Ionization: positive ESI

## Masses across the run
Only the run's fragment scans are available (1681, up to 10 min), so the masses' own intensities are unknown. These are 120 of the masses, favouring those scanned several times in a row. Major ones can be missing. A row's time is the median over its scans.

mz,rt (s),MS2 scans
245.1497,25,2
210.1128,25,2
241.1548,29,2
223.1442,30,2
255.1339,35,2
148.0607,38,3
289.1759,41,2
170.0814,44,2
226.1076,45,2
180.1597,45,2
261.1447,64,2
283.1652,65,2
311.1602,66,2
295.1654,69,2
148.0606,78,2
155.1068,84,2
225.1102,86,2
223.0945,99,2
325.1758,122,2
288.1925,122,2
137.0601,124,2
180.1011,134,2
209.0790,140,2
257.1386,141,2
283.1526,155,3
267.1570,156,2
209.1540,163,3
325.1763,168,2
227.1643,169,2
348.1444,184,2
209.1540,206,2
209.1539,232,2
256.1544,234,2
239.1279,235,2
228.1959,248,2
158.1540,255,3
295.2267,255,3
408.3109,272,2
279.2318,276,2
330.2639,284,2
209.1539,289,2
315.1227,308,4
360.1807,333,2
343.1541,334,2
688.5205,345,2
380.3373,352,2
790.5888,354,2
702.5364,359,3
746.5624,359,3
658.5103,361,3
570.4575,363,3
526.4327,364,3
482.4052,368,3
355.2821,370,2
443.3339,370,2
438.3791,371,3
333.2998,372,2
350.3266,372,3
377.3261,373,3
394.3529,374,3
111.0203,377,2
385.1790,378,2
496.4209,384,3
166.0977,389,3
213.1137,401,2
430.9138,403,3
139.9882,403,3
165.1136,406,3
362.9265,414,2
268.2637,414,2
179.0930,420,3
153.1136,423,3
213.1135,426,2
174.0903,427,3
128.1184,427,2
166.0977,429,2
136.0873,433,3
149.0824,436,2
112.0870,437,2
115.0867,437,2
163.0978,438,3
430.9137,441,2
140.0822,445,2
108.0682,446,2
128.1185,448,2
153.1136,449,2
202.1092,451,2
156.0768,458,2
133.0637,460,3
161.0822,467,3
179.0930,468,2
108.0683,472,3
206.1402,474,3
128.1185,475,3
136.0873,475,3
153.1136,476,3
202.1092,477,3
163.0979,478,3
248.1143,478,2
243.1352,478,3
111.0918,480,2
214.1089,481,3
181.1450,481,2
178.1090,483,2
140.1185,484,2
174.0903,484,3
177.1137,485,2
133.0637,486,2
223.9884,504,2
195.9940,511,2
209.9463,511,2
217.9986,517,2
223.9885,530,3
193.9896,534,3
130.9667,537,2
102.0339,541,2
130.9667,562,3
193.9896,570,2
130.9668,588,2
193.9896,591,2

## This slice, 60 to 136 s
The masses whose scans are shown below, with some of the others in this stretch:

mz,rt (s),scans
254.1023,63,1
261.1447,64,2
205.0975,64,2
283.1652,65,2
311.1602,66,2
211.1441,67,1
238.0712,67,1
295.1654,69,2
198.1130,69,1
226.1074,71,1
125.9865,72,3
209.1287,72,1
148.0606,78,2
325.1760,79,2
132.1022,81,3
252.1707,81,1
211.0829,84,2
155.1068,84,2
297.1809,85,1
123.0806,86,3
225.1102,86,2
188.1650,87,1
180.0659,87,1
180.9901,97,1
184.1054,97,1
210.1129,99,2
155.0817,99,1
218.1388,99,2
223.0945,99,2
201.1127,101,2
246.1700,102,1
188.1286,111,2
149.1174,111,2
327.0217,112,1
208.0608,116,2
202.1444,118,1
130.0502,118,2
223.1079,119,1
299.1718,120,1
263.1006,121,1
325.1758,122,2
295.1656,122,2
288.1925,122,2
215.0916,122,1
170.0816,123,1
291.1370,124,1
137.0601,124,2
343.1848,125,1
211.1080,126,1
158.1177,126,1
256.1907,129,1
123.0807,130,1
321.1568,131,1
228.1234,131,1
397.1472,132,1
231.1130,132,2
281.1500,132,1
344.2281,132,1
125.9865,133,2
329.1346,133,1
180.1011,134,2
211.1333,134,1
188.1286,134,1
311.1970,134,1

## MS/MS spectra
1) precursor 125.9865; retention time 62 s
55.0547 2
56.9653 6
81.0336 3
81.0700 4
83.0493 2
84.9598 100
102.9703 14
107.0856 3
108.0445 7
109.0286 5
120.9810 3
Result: Reads as calcium adduct ion (CaC3H4NO2+).

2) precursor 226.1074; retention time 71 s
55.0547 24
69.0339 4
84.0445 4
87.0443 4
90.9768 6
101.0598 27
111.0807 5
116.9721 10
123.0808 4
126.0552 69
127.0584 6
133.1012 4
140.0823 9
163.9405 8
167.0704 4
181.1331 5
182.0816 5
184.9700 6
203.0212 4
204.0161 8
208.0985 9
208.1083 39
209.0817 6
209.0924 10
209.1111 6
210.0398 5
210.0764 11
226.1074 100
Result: Best ion formula, uncertain: C11H16NO4+.
Possible structures for C11H15NO4 [M+H]+ (probability):
5-(3-hydroxy-2-methyl-4-oxo-1-pyridinyl)pentanoic acid, Cc1c(O)c(=O)ccn1CCCCC(=O)O 0.10
something else 0.90
Assigned peaks:
55.0547 C4H7+
69.0339 C4H5O+
84.0445 C4H6NO+
87.0443 C4H7O2+
101.0598 C5H9O2+
111.0807 C7H11O+
123.0808 C8H11O+
126.0552 C6H8NO2+
133.1012 C10H13+ (loss of CH3NO4)
167.0704 C9H11O3+ (loss of C2H5NO)
182.0816 C9H12NO3+ (loss of C2H4O)
209.0817 C11H13O4+ (loss of NH3)
210.0764 C10H12NO4+ (loss of CH4)
226.1074 precursor

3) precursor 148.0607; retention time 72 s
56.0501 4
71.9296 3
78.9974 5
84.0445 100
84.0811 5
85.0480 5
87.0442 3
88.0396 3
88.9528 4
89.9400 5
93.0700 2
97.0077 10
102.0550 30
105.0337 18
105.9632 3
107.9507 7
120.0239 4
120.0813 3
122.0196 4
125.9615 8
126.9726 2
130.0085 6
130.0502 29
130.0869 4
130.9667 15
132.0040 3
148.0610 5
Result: Best structure, with high confidence: glutamic acid, NC(CCC(=O)O)C(=O)O (C5H9NO4, [M+H]+). Likely class: Carboxylic acids and derivatives.
Possible structures for C5H9NO4 [M+H]+ (probability):
glutamic acid, NC(CCC(=O)O)C(=O)O 0.93
something else 0.07
Assigned peaks:
56.0501 C3H6N+ (loss of C2H4O4)
84.0445 C4H6NO+ (loss of CH2O2 + H2O)
102.0550 C4H8NO2+ (loss of CH2O2)
130.0502 C5H8NO3+ (loss of H2O)
148.0610 precursor

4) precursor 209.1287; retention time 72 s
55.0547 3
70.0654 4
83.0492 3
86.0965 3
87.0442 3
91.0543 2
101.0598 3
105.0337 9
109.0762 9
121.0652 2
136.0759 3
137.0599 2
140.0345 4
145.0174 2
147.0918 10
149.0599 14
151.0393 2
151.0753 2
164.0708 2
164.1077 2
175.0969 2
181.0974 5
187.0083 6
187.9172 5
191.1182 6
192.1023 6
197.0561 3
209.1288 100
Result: Ion formula C11H17N2O2+; adduct and structure open.
Assigned peaks:
55.0547 C4H7+
70.0654 C4H8N+
83.0492 C5H7O+
86.0965 C5H12N+
87.0442 C4H7O2+
91.0543 C7H7+
101.0598 C5H9O2+
105.0337 C7H5O+
109.0762 C6H9N2+
121.0652 C8H9O+ (loss of C3H8N2O)
136.0759 C8H10NO+ (loss of C3H7NO)
137.0599 C8H9O2+ (loss of C3H8N2)
147.0918 C9H11N2+ (loss of C2H6O2)
149.0599 C9H9O2+ (loss of C2H8N2)
151.0753 C9H11O2+ (loss of C2H6N2)
164.0708 C9H10NO2+ (loss of C2H7N)
164.1077 C10H14NO+ (loss of CH3NO)
181.0974 C9H13N2O2+ (loss of C2H4)
191.1182 C11H15N2O+ (loss of H2O)
192.1023 C11H14NO2+ (loss of NH3)
209.1288 precursor

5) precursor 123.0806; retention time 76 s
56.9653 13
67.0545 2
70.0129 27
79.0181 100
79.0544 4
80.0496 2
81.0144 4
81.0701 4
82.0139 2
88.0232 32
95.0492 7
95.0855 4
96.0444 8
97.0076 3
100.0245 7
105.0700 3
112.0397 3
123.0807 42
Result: Likely formula C8H10O ([M+H]+, ion C8H11O+).
Assigned peaks:
79.0181 C5H3O+ (loss of C3H8)
95.0492 C6H7O+ (loss of C2H4)
123.0807 precursor

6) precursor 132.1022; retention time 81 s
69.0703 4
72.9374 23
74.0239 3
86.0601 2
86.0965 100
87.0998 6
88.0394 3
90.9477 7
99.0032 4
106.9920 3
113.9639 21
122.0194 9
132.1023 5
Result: Likely formula C6H13NO2 ([M+H]+, ion C6H14NO2+). Likely class: Carboxylic acids and derivatives.
Possible structures for C6H13NO2 [M+H]+ (probability):
Leucine, CC(C)CC(N)C(=O)O 0.23
Isoleucine, CCC(C)C(N)C(=O)O 0.12
Norleucine, CCCCC(N)C(=O)O 0.05
something else 0.60
Assigned peaks:
86.0965 C5H12N+ (loss of CH2O2)
132.1023 precursor

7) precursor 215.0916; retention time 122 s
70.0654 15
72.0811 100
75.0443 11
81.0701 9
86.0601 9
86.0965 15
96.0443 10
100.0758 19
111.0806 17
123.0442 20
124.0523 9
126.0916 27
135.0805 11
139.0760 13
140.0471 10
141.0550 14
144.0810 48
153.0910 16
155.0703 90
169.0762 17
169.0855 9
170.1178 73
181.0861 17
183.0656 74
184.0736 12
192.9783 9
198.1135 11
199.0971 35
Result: Neutral losses: CH4O to 183.0656, C2H4O2 to 155.0703. Small ions: 155.0703 C8H11O3+, 144.0810 C10H10N+, 141.0550 C7H9O3+, 139.0760 C8H11O2+, 135.0805 C9H11O+, 123.0442 C7H7O2+, 111.0806 C7H11O+, 96.0443 C5H6NO+, 86.0601 C4H8NO+, 81.0701 C6H9+, 75.0443 C3H7O2+, 72.0811 C4H10N+, 70.0654 C4H8N+. Often a marker: 70.0654 (proline immonium); isomers are possible. No formula scored well. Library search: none.

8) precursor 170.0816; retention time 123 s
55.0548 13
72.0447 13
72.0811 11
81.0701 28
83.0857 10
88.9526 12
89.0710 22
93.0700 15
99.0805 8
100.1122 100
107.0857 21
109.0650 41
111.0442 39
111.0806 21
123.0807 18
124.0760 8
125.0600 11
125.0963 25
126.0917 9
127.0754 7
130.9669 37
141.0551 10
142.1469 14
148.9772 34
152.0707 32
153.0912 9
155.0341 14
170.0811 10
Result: Best ion formula, uncertain: C8H12NO3+.

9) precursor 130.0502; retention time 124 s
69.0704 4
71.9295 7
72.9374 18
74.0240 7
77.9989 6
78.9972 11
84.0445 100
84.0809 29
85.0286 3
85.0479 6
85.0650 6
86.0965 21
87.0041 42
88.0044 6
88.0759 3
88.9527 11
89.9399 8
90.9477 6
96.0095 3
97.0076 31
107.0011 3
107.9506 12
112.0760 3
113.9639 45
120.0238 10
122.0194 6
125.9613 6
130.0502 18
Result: Likely formula C5H7NO3 ([M+H]+, ion C5H8NO3+). Some main peaks are unassigned, so the spectrum may be mixed.

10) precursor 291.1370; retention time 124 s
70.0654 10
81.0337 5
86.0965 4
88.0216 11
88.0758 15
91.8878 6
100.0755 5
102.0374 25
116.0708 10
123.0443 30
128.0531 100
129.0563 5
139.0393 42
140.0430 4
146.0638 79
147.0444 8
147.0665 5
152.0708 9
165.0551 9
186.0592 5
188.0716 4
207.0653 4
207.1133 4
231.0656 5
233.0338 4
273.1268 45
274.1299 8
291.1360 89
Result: Neutral losses: H2O to 273.1268. Ranked ion formulas (unconfirmed): C12H23N2O4S+, score 0.85. Top candidate: [M+H]+ of C12H22N2O4S. Under C12H23N2O4S+: fragment formulas: 273.1268 C12H21N2O3S+, 207.1133 C11H15N2O2+, 186.0592 C8H12NO2S+, 165.0551 C9H9O3+, 152.0708 C8H10NO2+, 147.0444 C9H7O2+, 146.0638 C6H12NOS+, 139.0393 C7H7O3+, 128.0531 C6H10NS+, 123.0443 C7H7O2+, 116.0708 C5H10NO2+, 102.0374 C4H8NS+, 100.0755 C5H10NO+, 88.0758 C4H10NO+, 88.0216 C3H6NS+, 81.0337 C5H5O+, 70.0654 C4H8N+. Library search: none.

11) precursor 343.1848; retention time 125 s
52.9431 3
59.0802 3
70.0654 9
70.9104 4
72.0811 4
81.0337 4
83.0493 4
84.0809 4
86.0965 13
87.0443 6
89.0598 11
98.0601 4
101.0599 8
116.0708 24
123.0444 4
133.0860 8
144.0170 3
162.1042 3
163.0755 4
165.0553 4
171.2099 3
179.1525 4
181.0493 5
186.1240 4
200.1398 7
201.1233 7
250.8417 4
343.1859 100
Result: Small ions: 133.0860 C6H13O3+, 123.0444 C7H7O2+, 116.0708 C5H10NO2+, 101.0599 C5H9O2+, 98.0601 C5H8NO+, 89.0598 C4H9O2+, 87.0443 C4H7O2+, 86.0965 C5H12N+, 84.0809 C5H10N+, 83.0493 C5H7O+, 81.0337 C5H5O+, 72.0811 C4H10N+, 70.0654 C4H8N+. Often a marker: 133.0860 (polyethylene glycol unit), 89.0598 (polyethylene glycol unit), 86.0965 (leucine or isoleucine immonium); isomers are possible. No formula scored well. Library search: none.

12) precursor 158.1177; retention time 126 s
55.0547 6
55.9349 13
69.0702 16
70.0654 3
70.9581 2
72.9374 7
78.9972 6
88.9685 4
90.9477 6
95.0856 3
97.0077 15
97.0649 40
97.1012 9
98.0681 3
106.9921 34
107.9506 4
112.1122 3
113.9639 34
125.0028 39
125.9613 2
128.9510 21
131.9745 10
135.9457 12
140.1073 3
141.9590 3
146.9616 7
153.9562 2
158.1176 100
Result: Ion formula C8H16NO2+; adduct and structure open. Some main peaks are unassigned, so the spectrum may be mixed.

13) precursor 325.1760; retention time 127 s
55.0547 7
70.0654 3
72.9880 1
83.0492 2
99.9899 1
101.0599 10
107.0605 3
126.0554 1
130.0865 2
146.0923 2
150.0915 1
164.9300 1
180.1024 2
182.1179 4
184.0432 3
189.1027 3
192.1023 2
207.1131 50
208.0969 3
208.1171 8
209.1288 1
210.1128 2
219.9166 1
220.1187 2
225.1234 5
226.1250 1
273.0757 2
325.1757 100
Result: Best ion formula, uncertain: C16H25N2O5+. This scan alone may not settle the call.
Assigned peaks:
55.0547 C4H7+
70.0654 C4H8N+
83.0492 C5H7O+
101.0599 C5H9O2+
107.0605 C6H7N2+
130.0865 C6H12NO2+
182.1179 C10H16NO2+
189.1027 C11H13N2O+
192.1023 C11H14NO2+
207.1131 C11H15N2O2+
208.0969 C11H14NO3+
220.1187 C9H18NO5+
225.1234 C11H17N2O3+
325.1757 precursor

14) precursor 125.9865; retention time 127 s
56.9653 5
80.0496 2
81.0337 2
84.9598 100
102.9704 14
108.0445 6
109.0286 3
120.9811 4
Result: Reads as calcium adduct ion (CaC3H4NO2+).

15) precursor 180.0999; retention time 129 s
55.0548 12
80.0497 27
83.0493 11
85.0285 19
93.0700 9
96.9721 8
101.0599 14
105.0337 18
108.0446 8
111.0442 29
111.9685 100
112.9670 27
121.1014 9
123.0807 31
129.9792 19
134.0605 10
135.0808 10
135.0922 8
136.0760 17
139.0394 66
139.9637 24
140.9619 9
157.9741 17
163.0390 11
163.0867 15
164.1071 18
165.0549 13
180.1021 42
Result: Best ion formula, uncertain: C8H15NNaO2+. This ion alone may not settle the call. Some main peaks are unassigned, so the spectrum may be mixed.

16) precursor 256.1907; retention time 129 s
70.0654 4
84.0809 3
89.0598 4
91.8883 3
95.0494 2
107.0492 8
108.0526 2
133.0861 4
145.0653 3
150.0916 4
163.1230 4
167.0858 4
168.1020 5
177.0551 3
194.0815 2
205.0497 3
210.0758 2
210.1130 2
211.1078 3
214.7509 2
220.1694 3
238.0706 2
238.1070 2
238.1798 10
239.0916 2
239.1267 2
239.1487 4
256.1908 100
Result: Best ion formula, uncertain: C14H26NO3+.

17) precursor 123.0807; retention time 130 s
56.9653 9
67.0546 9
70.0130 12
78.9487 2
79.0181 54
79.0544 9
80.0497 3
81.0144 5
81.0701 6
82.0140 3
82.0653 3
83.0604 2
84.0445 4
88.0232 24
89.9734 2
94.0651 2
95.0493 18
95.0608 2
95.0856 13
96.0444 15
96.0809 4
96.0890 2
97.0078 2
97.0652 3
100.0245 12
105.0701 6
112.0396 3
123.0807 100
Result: Likely formula C8H10O ([M+H]+, ion C8H11O+).
Possible structures for C8H10O [M+H]+ (probability):
1-Phenylethanol, CC(O)c1ccccc1 0.12
2-Phenylethanol, OCCc1ccccc1 0.05
2-Methylbenzyl alcohol, Cc1ccccc1CO 0.05
something else 0.78
Assigned peaks:
67.0546 C5H7+ (loss of C3H4O)
79.0181 C5H3O+ (loss of C3H8)
79.0544 C6H7+ (loss of C2H4O)
81.0701 C6H9+ (loss of C2H2O)
95.0493 C6H7O+ (loss of C2H4)
95.0856 C7H11+ (loss of CO)
97.0652 C6H9O+ (loss of C2H2)
105.0701 C8H9+ (loss of H2O)
123.0807 precursor

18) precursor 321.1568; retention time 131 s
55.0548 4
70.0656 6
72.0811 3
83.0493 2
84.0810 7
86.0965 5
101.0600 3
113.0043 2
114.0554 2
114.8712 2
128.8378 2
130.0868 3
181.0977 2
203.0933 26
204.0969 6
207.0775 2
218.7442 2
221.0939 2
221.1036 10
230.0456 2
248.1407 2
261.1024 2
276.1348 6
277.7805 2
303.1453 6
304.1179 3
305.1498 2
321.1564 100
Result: Neutral losses: H2O to 303.1453, CH3NO to 276.1348. Small ions: 130.0868 C6H12NO2+, 114.0554 C5H8NO2+, 101.0600 C5H9O2+, 86.0965 C5H12N+, 84.0810 C5H10N+, 83.0493 C5H7O+, 72.0811 C4H10N+, 70.0656 C4H8N+, 55.0548 C4H7+. Often a marker: 86.0965 (leucine or isoleucine immonium), 84.0810 (lysine or pipecolate immonium), 70.0656 (proline immonium); isomers are possible. Ranked ion formulas (unconfirmed): C15H21N4O4+, score 0.45. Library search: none.

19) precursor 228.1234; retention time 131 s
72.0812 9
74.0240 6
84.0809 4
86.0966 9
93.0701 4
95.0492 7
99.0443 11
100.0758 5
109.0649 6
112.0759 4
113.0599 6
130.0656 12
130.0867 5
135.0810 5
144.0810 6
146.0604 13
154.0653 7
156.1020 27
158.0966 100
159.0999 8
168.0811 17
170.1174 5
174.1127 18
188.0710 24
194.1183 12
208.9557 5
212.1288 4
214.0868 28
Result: Best ion formula, uncertain: C11H18NO4+.

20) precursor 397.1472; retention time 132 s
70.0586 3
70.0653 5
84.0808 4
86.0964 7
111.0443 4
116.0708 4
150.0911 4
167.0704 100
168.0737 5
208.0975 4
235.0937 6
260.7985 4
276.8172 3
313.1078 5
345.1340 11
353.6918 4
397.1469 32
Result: [M+Na]+ of C17H26O9; a weak lead is Dihydrosyringin, COc1cc(CCCO)cc(OC)c1OC1OC(CO)C(O)C(O)C1O or something close to it.
Possible structures for C17H26O9 [M+Na]+ (probability):
Dihydrosyringin, COc1cc(CCCO)cc(OC)c1OC1OC(CO)C(O)C(O)C1O 0.43
something else 0.57
Assigned peaks:
111.0443 C6H7O2+
167.0704 C9H11O3+
235.0937 C11H16NaO4+
397.1469 precursor

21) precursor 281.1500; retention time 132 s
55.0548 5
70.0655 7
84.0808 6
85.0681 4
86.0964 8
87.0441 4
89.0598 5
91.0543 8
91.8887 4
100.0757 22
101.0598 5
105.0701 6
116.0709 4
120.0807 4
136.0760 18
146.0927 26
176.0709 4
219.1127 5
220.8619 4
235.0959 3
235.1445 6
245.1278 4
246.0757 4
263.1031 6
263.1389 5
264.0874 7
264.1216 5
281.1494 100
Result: Best ion formula, uncertain: C14H21N2O4+.
Possible structures for C14H17NO4 [M+NH4]+ (probability):
mobecarb, O=C(CN1CCOCC1)OCC(=O)c1ccccc1 0.25
something else 0.75
Assigned peaks:
55.0548 C4H7+
70.0655 C4H8N+
84.0808 C5H10N+
86.0964 C5H12N+
87.0441 C4H7O2+
91.0543 C7H7+
100.0757 C5H10NO+
101.0598 C5H9O2+
105.0701 C8H9+
116.0709 C5H10NO2+
120.0807 C8H10N+
136.0760 C8H10NO+
176.0709 C10H10NO2+
219.1127 C12H15N2O2+ (loss of C2H6O2)
235.0959 C13H15O4+ (loss of CH6N2)
235.1445 C13H19N2O2+ (loss of CH2O2)
245.1278 C14H17N2O2+ (loss of 2 H2O)
263.1389 C14H19N2O3+ (loss of H2O)
281.1494 precursor

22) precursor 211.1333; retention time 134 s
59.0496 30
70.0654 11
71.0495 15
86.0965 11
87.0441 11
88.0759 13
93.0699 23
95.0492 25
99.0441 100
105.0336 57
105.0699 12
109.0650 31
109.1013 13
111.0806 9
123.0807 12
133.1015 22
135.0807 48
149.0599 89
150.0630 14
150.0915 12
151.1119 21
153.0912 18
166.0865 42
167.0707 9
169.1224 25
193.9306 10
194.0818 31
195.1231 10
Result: Neutral losses: C2H2O to 169.1224, C2H4O2 to 151.1119. Small ions: 169.1224 C10H17O2+, 167.0707 C9H11O3+, 151.1119 C10H15O+, 150.0915 C9H12NO+, 135.0807 C9H11O+, 133.1015 C10H13+, 123.0807 C8H11O+, 111.0806 C7H11O+, 109.1013 C8H13+, 109.0650 C7H9O+, 105.0699 C8H9+, 99.0441 C5H7O2+, 95.0492 C6H7O+, 93.0699 C7H9+, 88.0759 C4H10NO+, 87.0441 C4H7O2+, 86.0965 C5H12N+, 71.0495 C4H7O+, 59.0496 C3H7O+. No formula scored well. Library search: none.

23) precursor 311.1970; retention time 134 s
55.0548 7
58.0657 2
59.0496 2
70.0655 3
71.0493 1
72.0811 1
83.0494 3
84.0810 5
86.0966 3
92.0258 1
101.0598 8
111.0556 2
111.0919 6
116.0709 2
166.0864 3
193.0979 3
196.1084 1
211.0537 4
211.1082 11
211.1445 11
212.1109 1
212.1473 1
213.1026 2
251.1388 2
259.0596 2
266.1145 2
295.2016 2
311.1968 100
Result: Best ion formula, uncertain: C16H27N2O4+. This scan alone may not settle the call.
Assigned peaks:
55.0548 C4H7+
58.0657 C3H8N+
59.0496 C3H7O+
70.0655 C4H8N+
71.0493 C4H7O+
72.0811 C4H10N+
83.0494 C5H7O+
84.0810 C5H10N+
86.0966 C5H12N+
92.0258 C6H4O+•
101.0598 C5H9O2+
111.0556 C5H7N2O+
111.0919 C6H11N2+
116.0709 C5H10NO2+
166.0864 C9H12NO2+
193.0979 C10H13N2O2+
211.1082 C10H15N2O3+
211.1445 C11H19N2O2+
213.1026 C13H13N2O+
251.1388 C13H19N2O3+ (loss of C3H8O)
311.1968 precursor

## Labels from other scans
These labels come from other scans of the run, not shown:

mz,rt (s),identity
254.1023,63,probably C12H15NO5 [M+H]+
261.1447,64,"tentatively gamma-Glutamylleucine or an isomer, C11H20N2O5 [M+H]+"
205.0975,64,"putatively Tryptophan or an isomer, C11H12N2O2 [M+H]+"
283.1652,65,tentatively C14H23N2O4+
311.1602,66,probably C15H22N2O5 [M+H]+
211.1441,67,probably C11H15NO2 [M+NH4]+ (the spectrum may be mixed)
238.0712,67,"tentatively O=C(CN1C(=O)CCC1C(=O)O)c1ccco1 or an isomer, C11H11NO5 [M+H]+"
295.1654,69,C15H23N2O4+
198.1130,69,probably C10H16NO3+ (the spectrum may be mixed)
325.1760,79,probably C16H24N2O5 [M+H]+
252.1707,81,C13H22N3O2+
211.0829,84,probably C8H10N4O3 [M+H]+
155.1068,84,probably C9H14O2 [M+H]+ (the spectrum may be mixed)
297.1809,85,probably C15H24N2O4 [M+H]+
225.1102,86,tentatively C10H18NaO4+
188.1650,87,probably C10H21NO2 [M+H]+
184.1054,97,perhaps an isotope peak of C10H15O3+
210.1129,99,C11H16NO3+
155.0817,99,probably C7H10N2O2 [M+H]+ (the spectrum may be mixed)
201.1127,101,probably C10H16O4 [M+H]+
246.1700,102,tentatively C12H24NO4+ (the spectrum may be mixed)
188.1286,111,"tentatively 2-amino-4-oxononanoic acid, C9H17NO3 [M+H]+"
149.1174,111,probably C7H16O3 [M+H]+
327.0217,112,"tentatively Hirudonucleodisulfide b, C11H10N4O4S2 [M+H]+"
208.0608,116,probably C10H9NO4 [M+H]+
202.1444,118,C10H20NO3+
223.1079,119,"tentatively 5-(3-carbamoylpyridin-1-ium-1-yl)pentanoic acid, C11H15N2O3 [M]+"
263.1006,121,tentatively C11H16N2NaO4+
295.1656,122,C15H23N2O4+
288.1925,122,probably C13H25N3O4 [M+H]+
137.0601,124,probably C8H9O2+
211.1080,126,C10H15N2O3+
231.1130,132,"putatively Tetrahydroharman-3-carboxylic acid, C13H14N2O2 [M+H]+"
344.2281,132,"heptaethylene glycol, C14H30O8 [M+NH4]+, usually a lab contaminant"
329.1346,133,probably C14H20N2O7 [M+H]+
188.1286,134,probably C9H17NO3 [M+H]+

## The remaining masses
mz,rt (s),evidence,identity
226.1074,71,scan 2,tentatively C11H16NO4+
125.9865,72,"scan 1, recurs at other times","probably a calcium adduct ion (perhaps background, or a peak's tail)"
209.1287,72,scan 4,C11H17N2O2+
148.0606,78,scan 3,"glutamic acid, C5H9NO4 [M+H]+"
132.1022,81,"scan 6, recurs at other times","probably C6H13NO2 [M+H]+ (perhaps background, or a peak's tail)"
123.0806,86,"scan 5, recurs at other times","probably C8H10O [M+H]+ (perhaps background, or a peak's tail)"
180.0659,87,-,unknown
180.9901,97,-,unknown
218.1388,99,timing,probably [M+NH4]+ of the molecule that gives 201.1127 (C10H16O4)
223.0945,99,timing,probably [M+Na]+ of the molecule that gives 201.1127 (C10H16O4)
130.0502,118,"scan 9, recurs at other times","probably C5H7NO3 [M+H]+ (the spectrum may be mixed) (perhaps background, or a peak's tail)"
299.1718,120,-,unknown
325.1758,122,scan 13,tentatively C16H25N2O5+
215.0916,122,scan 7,unknown
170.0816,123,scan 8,tentatively C8H12NO3+
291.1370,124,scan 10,unknown
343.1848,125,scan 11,unknown
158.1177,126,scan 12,probably C8H16NO2+ (the spectrum may be mixed)
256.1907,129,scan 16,tentatively C14H26NO3+
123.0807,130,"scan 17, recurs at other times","probably C8H10O [M+H]+ (perhaps background, or a peak's tail)"
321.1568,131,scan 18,unknown
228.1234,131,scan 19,tentatively C11H18NO4+
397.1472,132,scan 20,"tentatively Dihydrosyringin or an isomer, C17H26O9 [M+Na]+"
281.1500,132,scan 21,tentatively C14H21N2O4+
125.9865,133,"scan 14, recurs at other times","probably a calcium adduct ion (perhaps background, or a peak's tail)"
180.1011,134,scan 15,tentatively C8H15NNaO2+ (the spectrum may be mixed)
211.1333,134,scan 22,unknown
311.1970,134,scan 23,tentatively C16H27N2O4+

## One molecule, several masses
- At 101 s, 3 masses probably come from one molecule, C10H16O4: 201.1127 [M+H]+, 223.0945 [M+Na]+ and 218.1388 [M+NH4]+.